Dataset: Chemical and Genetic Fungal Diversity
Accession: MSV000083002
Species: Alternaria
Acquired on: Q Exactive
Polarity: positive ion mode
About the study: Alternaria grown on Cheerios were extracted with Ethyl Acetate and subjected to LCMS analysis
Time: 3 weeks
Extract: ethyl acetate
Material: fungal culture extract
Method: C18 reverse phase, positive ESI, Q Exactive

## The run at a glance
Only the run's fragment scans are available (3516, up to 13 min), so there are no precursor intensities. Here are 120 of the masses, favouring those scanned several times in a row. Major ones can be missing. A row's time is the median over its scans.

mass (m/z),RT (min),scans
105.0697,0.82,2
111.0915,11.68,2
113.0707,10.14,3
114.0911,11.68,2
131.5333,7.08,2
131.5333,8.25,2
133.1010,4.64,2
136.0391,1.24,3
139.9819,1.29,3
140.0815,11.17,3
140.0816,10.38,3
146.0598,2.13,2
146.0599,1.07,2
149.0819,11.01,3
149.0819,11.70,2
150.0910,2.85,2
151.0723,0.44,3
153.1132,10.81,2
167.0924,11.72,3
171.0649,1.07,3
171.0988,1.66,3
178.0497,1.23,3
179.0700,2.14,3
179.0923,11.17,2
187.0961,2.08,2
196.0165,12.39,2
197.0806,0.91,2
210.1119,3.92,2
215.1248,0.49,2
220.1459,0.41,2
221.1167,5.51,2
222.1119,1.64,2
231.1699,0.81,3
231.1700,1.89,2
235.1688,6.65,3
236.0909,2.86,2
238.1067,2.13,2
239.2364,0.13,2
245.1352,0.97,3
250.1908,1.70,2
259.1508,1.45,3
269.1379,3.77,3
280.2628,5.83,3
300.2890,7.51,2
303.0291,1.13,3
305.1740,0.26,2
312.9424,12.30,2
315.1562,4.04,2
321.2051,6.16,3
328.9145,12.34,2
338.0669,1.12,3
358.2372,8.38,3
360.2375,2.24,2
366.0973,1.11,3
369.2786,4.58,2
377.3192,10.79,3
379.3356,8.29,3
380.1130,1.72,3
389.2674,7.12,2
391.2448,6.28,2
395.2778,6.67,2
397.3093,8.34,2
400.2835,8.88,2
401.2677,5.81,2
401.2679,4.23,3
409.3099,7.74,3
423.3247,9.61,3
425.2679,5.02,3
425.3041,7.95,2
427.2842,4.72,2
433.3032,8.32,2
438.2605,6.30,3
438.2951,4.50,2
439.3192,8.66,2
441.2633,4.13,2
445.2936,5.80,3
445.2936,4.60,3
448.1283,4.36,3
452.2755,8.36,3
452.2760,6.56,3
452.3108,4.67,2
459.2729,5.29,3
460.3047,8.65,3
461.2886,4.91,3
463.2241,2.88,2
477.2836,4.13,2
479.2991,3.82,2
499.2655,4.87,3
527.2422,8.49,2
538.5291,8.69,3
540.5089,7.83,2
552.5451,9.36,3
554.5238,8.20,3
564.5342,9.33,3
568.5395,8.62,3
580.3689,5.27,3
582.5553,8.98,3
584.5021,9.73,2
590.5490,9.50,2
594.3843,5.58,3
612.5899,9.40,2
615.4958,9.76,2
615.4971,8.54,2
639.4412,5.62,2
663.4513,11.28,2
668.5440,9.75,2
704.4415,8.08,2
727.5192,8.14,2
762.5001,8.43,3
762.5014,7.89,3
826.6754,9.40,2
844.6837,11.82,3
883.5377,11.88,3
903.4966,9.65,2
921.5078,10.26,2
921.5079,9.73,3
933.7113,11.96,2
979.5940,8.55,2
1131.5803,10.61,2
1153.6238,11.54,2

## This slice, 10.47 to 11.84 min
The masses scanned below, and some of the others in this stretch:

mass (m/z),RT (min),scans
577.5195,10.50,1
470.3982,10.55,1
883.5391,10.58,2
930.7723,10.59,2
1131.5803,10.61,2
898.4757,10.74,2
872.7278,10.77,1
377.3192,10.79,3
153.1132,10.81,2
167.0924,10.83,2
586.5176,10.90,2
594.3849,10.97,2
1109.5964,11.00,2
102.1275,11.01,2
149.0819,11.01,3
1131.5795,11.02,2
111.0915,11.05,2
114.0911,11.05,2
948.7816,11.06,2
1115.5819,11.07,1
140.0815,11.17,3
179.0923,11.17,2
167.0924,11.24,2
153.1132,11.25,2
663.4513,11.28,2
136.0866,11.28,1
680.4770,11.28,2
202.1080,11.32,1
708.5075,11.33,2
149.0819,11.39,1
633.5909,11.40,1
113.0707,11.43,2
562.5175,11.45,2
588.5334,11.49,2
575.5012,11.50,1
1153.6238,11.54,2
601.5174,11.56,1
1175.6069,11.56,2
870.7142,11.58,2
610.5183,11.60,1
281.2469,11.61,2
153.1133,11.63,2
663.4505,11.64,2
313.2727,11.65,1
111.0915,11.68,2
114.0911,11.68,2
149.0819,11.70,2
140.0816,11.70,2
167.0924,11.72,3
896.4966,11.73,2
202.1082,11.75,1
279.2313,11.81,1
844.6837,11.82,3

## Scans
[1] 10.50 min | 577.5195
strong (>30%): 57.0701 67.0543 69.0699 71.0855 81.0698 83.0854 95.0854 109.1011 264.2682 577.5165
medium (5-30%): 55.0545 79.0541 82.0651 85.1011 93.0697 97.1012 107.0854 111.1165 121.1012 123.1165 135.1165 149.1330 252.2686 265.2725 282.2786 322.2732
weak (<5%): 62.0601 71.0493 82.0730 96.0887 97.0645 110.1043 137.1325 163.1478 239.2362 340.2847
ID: Ion formula probably C37H69O4+.

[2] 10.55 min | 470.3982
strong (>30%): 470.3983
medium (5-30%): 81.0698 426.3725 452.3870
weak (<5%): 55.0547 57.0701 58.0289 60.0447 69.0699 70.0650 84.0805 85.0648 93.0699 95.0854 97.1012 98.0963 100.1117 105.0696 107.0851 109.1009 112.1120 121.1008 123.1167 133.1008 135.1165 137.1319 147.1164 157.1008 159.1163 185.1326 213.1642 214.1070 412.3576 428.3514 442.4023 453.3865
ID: Composition C31H52NO2+; not identified further.

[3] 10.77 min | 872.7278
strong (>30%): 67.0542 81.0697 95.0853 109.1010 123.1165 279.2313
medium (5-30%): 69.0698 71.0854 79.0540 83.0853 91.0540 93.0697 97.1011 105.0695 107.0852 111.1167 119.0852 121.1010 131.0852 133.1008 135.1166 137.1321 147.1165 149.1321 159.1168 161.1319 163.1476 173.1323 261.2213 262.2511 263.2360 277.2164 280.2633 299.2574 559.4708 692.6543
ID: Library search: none. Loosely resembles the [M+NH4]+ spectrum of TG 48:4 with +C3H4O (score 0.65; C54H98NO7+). Formula: undetermined. By mass alone: 123.1165 C9H15+, 109.1010 C8H13+, 95.0853 C7H11+, 81.0697 C6H9+, 67.0542 C5H7+.

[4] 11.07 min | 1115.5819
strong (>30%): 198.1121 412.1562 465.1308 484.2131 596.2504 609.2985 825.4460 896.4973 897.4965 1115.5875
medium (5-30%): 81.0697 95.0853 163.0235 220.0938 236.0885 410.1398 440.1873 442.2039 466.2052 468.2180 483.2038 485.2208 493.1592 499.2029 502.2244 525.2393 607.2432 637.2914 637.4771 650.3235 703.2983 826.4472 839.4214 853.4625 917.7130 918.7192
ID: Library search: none. Formula: undetermined. By mass alone: 95.0853 C7H11+, 81.0697 C6H9+.

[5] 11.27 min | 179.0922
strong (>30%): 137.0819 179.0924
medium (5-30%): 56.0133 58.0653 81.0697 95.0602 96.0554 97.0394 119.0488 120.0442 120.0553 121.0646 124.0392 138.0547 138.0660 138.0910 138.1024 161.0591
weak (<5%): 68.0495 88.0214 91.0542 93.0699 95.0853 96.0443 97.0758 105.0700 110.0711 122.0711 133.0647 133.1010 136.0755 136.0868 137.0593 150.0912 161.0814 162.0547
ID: Ion formula probably C8H11N4O+.

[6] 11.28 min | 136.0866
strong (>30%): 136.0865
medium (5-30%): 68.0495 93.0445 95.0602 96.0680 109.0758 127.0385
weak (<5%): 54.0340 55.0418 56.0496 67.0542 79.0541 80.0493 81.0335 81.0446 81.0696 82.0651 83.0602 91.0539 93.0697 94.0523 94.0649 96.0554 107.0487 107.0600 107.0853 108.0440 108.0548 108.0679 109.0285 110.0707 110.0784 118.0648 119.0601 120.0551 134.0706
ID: Assigned product ions: 109.0758 C6H9N2+, 95.0602 C5H7N2+. Composition C7H10N3+; not identified further.

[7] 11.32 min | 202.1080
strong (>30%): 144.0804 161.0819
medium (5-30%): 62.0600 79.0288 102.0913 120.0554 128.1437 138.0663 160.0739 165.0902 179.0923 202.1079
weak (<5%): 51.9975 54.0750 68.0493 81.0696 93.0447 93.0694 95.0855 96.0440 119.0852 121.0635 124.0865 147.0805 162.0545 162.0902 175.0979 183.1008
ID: Assigned ions: 161.0819 C8H9N4+, 120.0554 C6H6N3+, 79.0288 C4H3N2+. Composition C10H12N5+; not identified further.

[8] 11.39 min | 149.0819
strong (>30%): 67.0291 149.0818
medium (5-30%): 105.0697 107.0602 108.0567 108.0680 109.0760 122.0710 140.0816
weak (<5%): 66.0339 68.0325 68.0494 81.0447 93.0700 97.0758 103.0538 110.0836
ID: Composition C7H9N4+; not identified further.

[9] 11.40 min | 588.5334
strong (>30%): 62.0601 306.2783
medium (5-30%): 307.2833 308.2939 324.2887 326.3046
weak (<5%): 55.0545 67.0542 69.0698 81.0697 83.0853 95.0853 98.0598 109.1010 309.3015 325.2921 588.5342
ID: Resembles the [M+H-H2O]+ spectrum of Cer 36:2;O2 (m/z 546.5245); the precursor differs by +C2H2O. (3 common, 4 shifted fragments) That gives C38H70NO3+. The formula is firmer than the structure.

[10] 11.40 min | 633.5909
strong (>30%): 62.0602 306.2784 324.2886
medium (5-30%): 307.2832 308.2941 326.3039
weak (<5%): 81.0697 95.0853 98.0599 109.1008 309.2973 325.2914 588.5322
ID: Ion formula probably C40H77N2O3+. Another ion of the same compound would help confirm this.

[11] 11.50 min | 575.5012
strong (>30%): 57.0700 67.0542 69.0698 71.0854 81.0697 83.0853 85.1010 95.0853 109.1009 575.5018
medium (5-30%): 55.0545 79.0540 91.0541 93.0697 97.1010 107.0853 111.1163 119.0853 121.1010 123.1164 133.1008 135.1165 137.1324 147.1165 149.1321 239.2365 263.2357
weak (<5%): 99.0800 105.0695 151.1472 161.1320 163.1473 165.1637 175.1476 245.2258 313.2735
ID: Fragments: 109.1009 C8H13+, 95.0853 C7H11+, 81.0697 C6H9+, 71.0854 C5H11+, 67.0542 C5H7+, 57.0700 C4H9+. Likely formula C37H68O5 ([M+H-H2O]+, ion C37H67O4+). Likely class: Glycerolipids.

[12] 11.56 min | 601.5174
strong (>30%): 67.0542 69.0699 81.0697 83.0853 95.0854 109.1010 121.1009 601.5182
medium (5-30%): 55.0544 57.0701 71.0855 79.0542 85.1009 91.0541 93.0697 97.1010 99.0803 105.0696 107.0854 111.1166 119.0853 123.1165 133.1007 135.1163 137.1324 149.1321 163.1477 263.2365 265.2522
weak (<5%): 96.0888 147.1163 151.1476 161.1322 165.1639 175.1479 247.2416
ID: Assigned product ions: 95.0854 C7H11+, 81.0697 C6H9+, 67.0542 C5H7+. Likely formula C39H70O5 ([M+H-H2O]+, ion C39H69O4+). Likely class: Glycerolipids.

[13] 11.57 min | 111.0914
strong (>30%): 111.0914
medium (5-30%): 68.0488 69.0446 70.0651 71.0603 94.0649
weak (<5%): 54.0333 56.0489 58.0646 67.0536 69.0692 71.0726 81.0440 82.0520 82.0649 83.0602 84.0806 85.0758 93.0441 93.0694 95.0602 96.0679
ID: Composition C6H11N2+; not identified further.

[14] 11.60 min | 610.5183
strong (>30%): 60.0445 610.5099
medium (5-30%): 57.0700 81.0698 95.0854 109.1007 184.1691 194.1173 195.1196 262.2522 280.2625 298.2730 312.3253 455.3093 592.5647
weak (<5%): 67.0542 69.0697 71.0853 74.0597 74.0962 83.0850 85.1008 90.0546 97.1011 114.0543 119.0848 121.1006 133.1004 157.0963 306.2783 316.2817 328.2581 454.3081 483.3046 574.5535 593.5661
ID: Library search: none. Formula: undetermined. By mass alone: 109.1007 C8H13+, 95.0854 C7H11+, 81.0698 C6H9+, 60.0445 C2H6NO+, 57.0700 C4H9+.

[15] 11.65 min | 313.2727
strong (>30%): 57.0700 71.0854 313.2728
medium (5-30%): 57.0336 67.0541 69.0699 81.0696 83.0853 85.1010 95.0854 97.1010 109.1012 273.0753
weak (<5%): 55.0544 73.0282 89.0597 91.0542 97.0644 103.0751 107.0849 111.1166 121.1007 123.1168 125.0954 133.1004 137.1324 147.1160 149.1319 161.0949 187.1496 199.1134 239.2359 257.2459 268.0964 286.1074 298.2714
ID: Fragments: 95.0854 C7H11+, 85.1010 C6H13+, 71.0854 C5H11+, 57.0700 C4H9+. [M+H-H2O]+ of MG 16:0, C19H38O4.

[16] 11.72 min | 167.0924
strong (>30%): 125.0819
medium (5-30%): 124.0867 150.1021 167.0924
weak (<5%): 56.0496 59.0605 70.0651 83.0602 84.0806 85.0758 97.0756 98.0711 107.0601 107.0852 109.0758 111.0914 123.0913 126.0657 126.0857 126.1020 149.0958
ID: Likely formula C7H10N4O ([M+H]+, ion C7H11N4O+). Likely class: Organonitrogen compounds.
Ranked candidates for C7H10N4O [M+H]+: CC(=O)Nc1nc(C)nc(C)n1 (in silico) (6%); CC(=O)Nc1nnc(C)c(C)n1 (in silico) (5%); N-[6-(methylamino)pyrimidin-4-yl]acetamide, CNc1cc(NC(C)=O)ncn1 (4%); other (85%)

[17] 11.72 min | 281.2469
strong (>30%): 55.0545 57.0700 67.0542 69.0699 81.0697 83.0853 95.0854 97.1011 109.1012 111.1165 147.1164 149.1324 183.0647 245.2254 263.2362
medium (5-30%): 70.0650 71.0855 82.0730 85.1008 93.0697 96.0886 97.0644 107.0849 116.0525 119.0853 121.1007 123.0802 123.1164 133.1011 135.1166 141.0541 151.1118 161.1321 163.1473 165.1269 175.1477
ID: Fragment formulas: 83.0853 C6H11+, 69.0699 C5H9+. FA 18:2, C18H32O2, [M+H]+ (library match). (fatty acid)

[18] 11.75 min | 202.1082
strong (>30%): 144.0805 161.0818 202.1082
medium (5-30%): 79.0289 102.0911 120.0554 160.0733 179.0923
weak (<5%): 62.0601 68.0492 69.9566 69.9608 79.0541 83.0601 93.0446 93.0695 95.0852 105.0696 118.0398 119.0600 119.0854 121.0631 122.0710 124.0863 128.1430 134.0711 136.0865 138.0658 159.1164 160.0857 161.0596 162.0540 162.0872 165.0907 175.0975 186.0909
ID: Peaks explained: 161.0818 C8H9N4+, 120.0554 C6H6N3+, 79.0289 C4H3N2+. Composition C10H12N5+; not identified further.

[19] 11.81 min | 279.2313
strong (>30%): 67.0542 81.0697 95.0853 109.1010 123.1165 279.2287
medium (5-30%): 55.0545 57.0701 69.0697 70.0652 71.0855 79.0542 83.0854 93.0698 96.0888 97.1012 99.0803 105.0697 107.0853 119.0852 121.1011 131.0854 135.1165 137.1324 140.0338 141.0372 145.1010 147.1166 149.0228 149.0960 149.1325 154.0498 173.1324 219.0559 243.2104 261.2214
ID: C18H32O3, seen as [M+H-H2O]+: FA 18:2;O. Only the carbons, unsaturation and extra oxygens of the chain are known. Compound class: fatty acid.

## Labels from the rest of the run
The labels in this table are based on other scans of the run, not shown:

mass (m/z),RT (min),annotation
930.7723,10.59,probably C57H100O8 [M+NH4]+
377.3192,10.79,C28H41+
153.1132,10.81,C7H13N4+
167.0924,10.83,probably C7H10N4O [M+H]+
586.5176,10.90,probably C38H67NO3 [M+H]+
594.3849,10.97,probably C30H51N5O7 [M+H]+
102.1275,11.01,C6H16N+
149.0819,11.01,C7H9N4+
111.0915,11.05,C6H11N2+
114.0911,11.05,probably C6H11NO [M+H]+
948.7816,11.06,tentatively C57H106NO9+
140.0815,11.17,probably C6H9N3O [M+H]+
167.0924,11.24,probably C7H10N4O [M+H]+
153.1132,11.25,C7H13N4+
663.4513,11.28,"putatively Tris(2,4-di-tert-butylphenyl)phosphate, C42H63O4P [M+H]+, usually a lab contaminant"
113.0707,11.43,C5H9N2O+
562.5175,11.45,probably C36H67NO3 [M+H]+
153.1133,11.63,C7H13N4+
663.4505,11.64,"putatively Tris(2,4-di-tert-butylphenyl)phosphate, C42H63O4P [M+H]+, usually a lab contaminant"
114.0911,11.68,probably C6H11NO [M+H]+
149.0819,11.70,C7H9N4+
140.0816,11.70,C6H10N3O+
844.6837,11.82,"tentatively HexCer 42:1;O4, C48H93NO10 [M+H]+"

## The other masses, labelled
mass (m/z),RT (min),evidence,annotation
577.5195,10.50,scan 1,tentatively C37H69O4+
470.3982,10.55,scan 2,C31H52NO2+
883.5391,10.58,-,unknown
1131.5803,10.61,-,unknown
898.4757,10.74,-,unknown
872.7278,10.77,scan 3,unknown
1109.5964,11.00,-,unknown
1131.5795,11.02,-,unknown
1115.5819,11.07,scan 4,unknown
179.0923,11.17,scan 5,tentatively C8H11N4O+
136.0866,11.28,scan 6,C7H10N3+
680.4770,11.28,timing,"probably [M+NH4]+ of the molecule that gives 663.4513 (putatively Tris(2,4-di-tert-butylphenyl)phosphate), usually a lab contaminant"
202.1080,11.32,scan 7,C10H12N5+
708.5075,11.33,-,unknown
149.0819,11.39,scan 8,C7H9N4+
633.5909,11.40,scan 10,tentatively C40H77N2O3+
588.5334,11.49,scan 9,C38H70NO3+
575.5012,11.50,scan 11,probably C37H68O5 [M+H-H2O]+
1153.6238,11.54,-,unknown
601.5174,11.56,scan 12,probably C39H70O5 [M+H-H2O]+
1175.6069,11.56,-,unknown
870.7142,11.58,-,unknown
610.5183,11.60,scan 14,unknown
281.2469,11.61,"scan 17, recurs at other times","putatively FA 18:2, C18H32O2 [M+H]+ (perhaps background, or a peak's tail)"
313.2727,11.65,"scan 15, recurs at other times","MG 16:0, C19H38O4 [M+H-H2O]+ (perhaps background, or a peak's tail)"
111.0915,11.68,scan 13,C6H11N2+
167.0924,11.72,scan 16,probably C7H10N4O [M+H]+
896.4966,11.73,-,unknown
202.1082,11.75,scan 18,C10H12N5+
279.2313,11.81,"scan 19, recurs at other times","putatively FA 18:2;O, C18H32O3 [M+H-H2O]+ (perhaps background, or a peak's tail)"

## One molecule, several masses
- At 11.28 min, 2 masses probably come from one molecule, putatively Tris(2,4-di-tert-butylphenyl)phosphate (C42H63O4P), usually a lab contaminant: 663.4513 [M+H]+ and 680.4770 [M+NH4]+.